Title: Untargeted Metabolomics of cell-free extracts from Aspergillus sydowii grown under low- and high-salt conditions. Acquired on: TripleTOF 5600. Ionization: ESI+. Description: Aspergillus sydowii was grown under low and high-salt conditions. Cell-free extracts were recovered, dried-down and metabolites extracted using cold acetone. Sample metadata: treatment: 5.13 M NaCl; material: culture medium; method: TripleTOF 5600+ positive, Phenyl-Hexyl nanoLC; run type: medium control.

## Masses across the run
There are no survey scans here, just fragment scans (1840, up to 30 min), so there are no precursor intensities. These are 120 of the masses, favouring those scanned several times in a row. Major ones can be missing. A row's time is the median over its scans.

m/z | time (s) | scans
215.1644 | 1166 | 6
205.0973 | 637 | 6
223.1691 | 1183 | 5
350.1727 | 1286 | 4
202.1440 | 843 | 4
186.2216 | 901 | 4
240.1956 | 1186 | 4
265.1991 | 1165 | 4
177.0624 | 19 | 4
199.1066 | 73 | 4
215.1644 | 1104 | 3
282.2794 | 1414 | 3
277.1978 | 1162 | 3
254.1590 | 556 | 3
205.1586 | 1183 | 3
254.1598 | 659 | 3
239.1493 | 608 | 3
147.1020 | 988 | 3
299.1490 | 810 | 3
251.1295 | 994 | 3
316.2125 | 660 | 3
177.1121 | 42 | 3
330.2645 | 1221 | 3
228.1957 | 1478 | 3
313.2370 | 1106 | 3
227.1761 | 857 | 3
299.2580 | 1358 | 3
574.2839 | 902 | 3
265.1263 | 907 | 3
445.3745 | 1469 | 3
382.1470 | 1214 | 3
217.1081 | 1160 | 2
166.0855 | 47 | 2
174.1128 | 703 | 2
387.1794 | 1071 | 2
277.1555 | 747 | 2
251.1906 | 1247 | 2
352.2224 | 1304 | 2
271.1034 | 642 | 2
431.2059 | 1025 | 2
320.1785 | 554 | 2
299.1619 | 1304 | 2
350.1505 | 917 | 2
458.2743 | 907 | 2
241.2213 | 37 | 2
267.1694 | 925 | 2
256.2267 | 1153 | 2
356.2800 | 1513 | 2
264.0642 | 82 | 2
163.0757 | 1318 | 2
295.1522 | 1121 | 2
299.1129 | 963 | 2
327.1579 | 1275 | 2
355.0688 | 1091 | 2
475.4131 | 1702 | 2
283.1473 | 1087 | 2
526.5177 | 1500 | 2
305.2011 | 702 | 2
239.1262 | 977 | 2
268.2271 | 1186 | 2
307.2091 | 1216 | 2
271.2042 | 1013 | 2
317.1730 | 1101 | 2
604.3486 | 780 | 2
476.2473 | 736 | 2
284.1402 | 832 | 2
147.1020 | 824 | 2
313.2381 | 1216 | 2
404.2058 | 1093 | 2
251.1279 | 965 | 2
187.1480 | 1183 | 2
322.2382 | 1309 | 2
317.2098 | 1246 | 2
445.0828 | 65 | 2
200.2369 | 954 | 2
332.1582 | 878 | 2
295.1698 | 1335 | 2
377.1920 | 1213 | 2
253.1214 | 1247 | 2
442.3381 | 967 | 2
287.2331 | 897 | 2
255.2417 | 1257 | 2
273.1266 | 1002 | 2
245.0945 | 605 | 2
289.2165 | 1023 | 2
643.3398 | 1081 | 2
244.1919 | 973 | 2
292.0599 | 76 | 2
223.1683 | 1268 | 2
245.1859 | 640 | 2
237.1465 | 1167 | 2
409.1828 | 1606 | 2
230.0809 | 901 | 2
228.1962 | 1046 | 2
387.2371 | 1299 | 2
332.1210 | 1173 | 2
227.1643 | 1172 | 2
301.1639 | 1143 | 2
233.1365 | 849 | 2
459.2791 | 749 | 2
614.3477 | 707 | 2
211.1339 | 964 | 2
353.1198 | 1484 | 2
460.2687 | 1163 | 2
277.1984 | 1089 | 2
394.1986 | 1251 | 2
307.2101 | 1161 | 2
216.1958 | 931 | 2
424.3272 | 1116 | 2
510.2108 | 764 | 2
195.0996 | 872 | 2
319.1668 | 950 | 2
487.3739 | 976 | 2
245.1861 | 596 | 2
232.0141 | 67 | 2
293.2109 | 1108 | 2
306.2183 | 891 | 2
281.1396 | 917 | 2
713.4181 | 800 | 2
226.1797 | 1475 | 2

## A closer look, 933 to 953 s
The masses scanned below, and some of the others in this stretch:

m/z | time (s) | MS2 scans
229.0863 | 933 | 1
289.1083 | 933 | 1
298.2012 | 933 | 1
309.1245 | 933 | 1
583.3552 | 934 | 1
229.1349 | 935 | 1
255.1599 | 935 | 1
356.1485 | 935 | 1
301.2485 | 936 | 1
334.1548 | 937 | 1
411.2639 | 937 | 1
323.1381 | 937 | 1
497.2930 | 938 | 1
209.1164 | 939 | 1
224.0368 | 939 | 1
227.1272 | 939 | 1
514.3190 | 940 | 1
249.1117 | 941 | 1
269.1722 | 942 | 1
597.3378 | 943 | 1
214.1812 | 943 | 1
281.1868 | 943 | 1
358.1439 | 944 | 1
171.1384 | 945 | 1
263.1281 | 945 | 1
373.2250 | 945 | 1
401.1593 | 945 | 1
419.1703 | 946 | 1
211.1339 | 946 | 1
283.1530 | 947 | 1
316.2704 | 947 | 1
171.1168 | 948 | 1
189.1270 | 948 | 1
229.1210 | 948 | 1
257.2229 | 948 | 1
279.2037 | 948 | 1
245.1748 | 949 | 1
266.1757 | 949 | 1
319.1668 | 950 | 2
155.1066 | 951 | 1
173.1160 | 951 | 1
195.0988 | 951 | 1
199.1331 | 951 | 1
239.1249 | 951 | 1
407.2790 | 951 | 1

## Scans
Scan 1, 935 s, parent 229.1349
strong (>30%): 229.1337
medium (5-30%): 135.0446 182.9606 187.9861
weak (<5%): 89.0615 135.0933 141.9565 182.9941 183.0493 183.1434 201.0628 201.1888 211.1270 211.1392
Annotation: Ion formula probably C12H19O4+. What was isolated is the M+2 isotope of that ion.

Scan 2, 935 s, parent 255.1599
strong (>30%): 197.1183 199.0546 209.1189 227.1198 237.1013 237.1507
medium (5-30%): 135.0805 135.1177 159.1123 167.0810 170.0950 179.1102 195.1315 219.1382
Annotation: Losses from the precursor: H2O to 237.1507, 2 H2O to 219.1382, C2H6O to 209.1189. Fragments with one fitting formula: 135.1177 C10H15+. Formula: undetermined. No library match.

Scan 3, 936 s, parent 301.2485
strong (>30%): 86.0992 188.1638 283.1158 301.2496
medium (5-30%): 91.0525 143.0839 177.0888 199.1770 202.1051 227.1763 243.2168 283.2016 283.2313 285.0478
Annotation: Ion formula probably C16H33N2O3+.

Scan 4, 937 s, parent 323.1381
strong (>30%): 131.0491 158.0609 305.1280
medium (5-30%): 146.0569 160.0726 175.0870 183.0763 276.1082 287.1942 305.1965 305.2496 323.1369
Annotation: Tentatively O=C(C=Cc1ccccc1)NCCC1(O)C(=O)Nc2ccccc21 (C19H18N2O3, [M+H]+). (p = 0.67). Class: Cinnamic acids and derivatives.
Chance of each structure for C19H18N2O3 [M+H]+:
- O=C(C=Cc1ccccc1)NCCC1(O)C(=O)Nc2ccccc21: 67%
- other: 33%
Peak assignments:
- 323.1369 = precursor
- 305.1280 = C19H17N2O2+ loss of H2O
- 183.0763 = C8H11N2O3+ loss of C11H8
- 175.0870 = C10H11N2O+ loss of C9H8O2
- 158.0609 = C10H8NO+ loss of C9H11NO2
- 131.0491 = C9H7O+ loss of C10H12N2O2

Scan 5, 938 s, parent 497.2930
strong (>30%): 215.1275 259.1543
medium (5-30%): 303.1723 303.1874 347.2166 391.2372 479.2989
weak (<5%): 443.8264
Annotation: Likely formula C23H44O11 ([M+H]+, ion C23H45O11+). This scan alone may not settle the call. (p = 0.84).
Chance of each structure for C23H44O11 [M+H]+:
- O=C(O)CCCCCCCC(=O)OCCOCCOCCOCCOCCOCCOCCO (in silico): 14%
- other: 86%
Peak assignments:
- 391.2372 = C19H35O8+ loss of C4H10O3
- 259.1543 = C13H23O5+
- 215.1275 = C11H19O4+

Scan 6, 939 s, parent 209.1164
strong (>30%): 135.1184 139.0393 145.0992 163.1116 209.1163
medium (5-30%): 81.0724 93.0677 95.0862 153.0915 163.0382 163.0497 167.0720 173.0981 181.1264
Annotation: Ion formula probably C12H17O3+. (p = 0.89).
Peak assignments:
- 209.1163 = precursor
- 173.0981 = C12H13O+ loss of 2 H2O
- 167.0720 = C9H11O3+ loss of C3H6
- 163.1116 = C11H15O+ loss of CH2O2
- 153.0915 = C9H13O2+ loss of C3H4O
- 139.0393 = C7H7O3+ loss of C5H10
- 135.1184 = C10H15+ loss of C2H2O3
- 95.0862 = C7H11+ loss of C5H6O3

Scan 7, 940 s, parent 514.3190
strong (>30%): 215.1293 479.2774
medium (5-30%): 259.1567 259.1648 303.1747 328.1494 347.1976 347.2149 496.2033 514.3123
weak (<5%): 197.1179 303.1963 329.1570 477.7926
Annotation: Elutes with scan 5, and together they fit one molecule, C23H44O11, as [M+H]+ there and [M+NH4]+ here. The ion is then C23H48NO11+.
Chance of each structure for C23H44O11 [M+NH4]+:
- O=C(O)CCCCCCCC(=O)OCCOCCOCCOCCOCCOCCOCCO (in silico): 11%
- O=C(CCCCCCCC(=O)OCCOCCOCCOCCO)OCCOCCOCCO (in silico): 5%
- other: 84%
Peak assignments:
- 215.1293 = C11H19O4+
- 197.1179 = C11H17O3+

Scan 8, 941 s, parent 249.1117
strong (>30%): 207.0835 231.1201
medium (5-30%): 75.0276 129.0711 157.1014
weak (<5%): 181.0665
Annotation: Ion formula probably C12H18NaO4+. Another ion of the same compound would help confirm this.

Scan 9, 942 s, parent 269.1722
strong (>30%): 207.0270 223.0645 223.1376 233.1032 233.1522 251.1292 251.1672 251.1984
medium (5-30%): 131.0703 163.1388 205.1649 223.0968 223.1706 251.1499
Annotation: Losses from the precursor: 2 H2O to 233.1522. Formula: undetermined. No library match.

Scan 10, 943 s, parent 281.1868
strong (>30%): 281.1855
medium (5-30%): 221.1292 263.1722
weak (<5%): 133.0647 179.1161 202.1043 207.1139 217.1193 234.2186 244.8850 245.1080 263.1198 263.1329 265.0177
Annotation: Ion formula probably C15H25N2O3+.

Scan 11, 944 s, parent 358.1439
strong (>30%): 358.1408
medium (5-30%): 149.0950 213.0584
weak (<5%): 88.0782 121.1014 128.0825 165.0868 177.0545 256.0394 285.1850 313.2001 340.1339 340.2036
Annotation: Losses from the precursor: H2O to 340.1339. Fragments with one fitting formula: 121.1014 C9H13+. Formula candidates: C15H24N3O5S+ 0.32. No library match.

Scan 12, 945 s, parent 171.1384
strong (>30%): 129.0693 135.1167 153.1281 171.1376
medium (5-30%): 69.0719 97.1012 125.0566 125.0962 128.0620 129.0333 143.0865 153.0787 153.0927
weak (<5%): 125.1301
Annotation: Likely formula C10H18O2 ([M+H]+, ion C10H19O2+). (p = 0.96).
Peak assignments:
- 171.1376 = precursor
- 153.1281 = C10H17O+ loss of H2O
- 135.1167 = C10H15+ loss of 2 H2O
- 125.0962 = C8H13O+ loss of C2H6O
- 97.1012 = C7H13+ loss of C3H6O2

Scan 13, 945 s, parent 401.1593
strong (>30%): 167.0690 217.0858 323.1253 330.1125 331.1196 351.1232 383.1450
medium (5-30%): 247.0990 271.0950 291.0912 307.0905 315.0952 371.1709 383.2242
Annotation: Ion formula probably C22H25O7+.

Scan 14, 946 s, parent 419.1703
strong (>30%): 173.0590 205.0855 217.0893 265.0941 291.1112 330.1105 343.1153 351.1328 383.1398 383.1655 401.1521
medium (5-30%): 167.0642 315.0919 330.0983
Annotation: Tentatively syringaresinol, COc1cc(C2OCC3C(c4cc(OC)c(O)c(OC)c4)OCC23)cc(OC)c1O (C22H26O8, [M+H]+).

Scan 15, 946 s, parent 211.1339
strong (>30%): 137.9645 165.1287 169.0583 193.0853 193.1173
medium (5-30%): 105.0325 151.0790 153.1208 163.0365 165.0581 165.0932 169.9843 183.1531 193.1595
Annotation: Losses from the precursor: CH2O2 to 165.1287, C2H6O to 165.0932. Formula: undetermined. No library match.

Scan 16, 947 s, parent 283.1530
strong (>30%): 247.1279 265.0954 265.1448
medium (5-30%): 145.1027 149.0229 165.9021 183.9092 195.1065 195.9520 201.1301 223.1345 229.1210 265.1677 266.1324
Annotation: Likely formula C15H22O5 ([M+H]+, ion C15H23O5+).

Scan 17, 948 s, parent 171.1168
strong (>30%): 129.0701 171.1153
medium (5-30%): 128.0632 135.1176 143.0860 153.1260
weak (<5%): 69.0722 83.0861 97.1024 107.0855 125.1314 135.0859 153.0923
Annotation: Losses from the precursor: C2H4 to 143.0860, C3H6 to 129.0701. Formula candidates: C13H15+ 0.92. If C13H15+: fragments: 143.0860 C11H11+, 129.0701 C10H9+, 107.0855 C8H11+, 83.0861 C6H11+. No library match.

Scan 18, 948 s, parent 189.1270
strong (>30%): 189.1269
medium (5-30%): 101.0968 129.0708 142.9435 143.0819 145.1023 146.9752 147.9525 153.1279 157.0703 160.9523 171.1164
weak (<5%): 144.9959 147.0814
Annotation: Likely formula C13H16O ([M+H]+, ion C13H17O+).

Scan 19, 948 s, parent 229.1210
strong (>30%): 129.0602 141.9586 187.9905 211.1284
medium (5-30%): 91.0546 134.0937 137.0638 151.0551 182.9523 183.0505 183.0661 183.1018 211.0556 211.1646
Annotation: Fragments with one fitting formula: 91.0546 C7H7+. Commonly read as 91.0546 (benzyl or tropylium), though other structures fit. Formula: undetermined. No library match.

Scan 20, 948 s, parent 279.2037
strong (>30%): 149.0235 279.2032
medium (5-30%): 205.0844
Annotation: The ion is C14H28N2NaO2+. Another ion of the same compound would help confirm this.

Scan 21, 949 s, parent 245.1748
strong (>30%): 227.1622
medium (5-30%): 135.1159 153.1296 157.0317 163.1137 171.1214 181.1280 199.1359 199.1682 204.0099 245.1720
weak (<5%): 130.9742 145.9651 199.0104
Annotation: Ion formula probably C13H25O4+. Another ion of the same compound would help confirm this.

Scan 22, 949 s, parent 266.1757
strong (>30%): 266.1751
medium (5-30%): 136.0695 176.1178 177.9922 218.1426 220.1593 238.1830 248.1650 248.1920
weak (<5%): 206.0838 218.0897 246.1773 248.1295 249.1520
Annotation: Ion formula probably C15H24NO3+.

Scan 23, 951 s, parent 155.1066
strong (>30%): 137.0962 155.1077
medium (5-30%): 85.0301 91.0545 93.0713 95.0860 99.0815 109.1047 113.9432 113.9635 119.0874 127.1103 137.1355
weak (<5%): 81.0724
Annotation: Likely formula C9H14O2 ([M+H]+, ion C9H15O2+). (p = 0.86).
Chance of each structure for C9H14O2 [M+H]+:
- 5-pent-1-enyloxolan-2-one, CCCC=CC1CCC(=O)O1: 13%
- 5-(3-methylbut-1-enyl)oxolan-2-one, CC(C)C=CC1CCC(=O)O1: 4%
- other: 83%
Peak assignments:
- 155.1077 = precursor
- 137.0962 = C9H13O+ loss of H2O
- 119.0874 = C9H11+ loss of 2 H2O
- 99.0815 = C6H11O+ loss of C3H4O
- 95.0860 = C7H11+ loss of C2H4O2
- 93.0713 = C7H9+ loss of C2H6O2
- 91.0545 = C7H7+
- 85.0301 = C4H5O2+ loss of C5H10

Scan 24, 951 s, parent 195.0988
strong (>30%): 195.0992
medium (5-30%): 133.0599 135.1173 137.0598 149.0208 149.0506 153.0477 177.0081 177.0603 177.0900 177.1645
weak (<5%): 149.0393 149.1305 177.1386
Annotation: The ion is C9H16NaO3+. Another ion of the same compound would help confirm this.

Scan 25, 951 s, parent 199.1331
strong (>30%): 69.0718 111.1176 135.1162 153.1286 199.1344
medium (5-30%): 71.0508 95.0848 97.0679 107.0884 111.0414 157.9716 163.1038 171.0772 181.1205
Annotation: Ion formula probably C11H19O3+. Another ion of the same compound would help confirm this. (p = 0.90).
Peak assignments:
- 199.1344 = precursor
- 153.1286 = C10H17O+ loss of CH2O2
- 135.1162 = C10H15+ loss of CH2O2 + H2O
- 111.1176 = C8H15+ loss of C3H4O3
- 95.0848 = C7H11+ loss of C4H8O3
- 71.0508 = C4H7O+ loss of C7H12O2

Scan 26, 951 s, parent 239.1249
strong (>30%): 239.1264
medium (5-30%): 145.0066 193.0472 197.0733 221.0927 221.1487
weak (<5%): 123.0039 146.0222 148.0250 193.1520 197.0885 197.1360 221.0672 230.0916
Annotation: The ion is C11H20NaO4+. Another ion of the same compound would help confirm this.

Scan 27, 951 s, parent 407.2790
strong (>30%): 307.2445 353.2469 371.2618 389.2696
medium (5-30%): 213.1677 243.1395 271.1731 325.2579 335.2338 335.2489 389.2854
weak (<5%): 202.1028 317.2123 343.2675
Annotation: Likely 3-alpha-7-beta-12-keto, CC(CCC(=O)O)C1CCC2C3C(O)CC4CC(O)CCC4(C)C3CC(=O)C12C or a close isomer (C24H38O5, [M+H]+). (p = 0.88). Class: Steroids and steroid derivatives.
Chance of each structure for C24H38O5 [M+H]+:
- 3-alpha-7-beta-12-keto, CC(CCC(=O)O)C1CCC2C3C(O)CC4CC(O)CCC4(C)C3CC(=O)C12C: 35%
- other: 65%
Peak assignments:
- 389.2696 = C24H37O4+ loss of H2O
- 371.2618 = C24H35O3+ loss of 2 H2O
- 353.2469 = C24H33O2+ loss of 3 H2O
- 317.2123 = C20H29O3+ loss of C4H10O2
- 307.2445 = C23H31+

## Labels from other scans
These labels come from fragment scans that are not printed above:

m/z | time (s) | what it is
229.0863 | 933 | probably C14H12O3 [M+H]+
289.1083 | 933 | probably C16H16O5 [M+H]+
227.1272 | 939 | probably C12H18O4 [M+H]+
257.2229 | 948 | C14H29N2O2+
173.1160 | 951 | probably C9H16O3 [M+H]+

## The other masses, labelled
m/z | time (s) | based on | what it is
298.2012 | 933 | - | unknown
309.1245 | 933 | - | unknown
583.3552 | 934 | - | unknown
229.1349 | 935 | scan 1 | perhaps an isotope peak of C12H19O4+
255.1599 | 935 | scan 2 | unknown
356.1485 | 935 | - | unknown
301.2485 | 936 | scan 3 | tentatively C16H33N2O3+
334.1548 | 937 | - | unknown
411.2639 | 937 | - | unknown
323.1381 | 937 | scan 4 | tentatively O=C(C=Cc1ccccc1)NCCC1(O)C(=O)Nc2ccccc21, C19H18N2O3 [M+H]+
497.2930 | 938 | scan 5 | probably C23H44O11 [M+H]+
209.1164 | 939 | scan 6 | tentatively C12H17O3+
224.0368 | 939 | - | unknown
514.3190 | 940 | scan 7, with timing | probably [M+NH4]+ of the molecule that gives 497.2930 (C23H44O11)
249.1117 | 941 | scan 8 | tentatively C12H18NaO4+
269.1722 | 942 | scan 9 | unknown
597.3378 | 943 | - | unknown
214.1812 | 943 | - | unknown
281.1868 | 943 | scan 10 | tentatively C15H25N2O3+
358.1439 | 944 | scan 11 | unknown
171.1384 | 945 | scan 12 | probably C10H18O2 [M+H]+
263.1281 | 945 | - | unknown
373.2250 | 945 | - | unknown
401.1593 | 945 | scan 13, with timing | probably [M+H-H2O]+ of the molecule that gives 419.1703 (tentatively syringaresinol)
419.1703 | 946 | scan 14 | tentatively syringaresinol, C22H26O8 [M+H]+
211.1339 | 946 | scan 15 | unknown
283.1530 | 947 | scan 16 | probably C15H22O5 [M+H]+
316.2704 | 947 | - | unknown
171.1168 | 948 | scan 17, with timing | probably [M+H-H2O]+ of the molecule that gives 189.1270 (C13H16O)
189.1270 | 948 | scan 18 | probably C13H16O [M+H]+
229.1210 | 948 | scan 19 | unknown
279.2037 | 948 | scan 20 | probably C14H28N2NaO2+
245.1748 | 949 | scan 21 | tentatively C13H25O4+
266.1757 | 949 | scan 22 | tentatively C15H24NO3+
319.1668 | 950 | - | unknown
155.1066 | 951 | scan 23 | probably C9H14O2 [M+H]+
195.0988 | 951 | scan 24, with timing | probably [M+Na]+ of the molecule that gives 173.1160 (C9H16O3)
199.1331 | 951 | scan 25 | tentatively C11H19O3+
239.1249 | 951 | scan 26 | probably C11H20NaO4+
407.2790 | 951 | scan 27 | likely 3-alpha-7-beta-12-keto or an isomer, C24H38O5 [M+H]+

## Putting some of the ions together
- At 938 s, 2 masses probably come from one molecule, C23H44O11: 497.2930 [M+H]+ and 514.3190 [M+NH4]+.
- At 946 s, 2 masses probably come from one molecule, tentatively syringaresinol (C22H26O8): 419.1703 [M+H]+ and 401.1593 [M+H-H2O]+.
- At 948 s, 2 masses probably come from one molecule, C13H16O: 189.1270 [M+H]+ and 171.1168 [M+H-H2O]+.
- At 951 s, 2 masses probably come from one molecule, C9H16O3: 173.1160 [M+H]+ and 195.0988 [M+Na]+.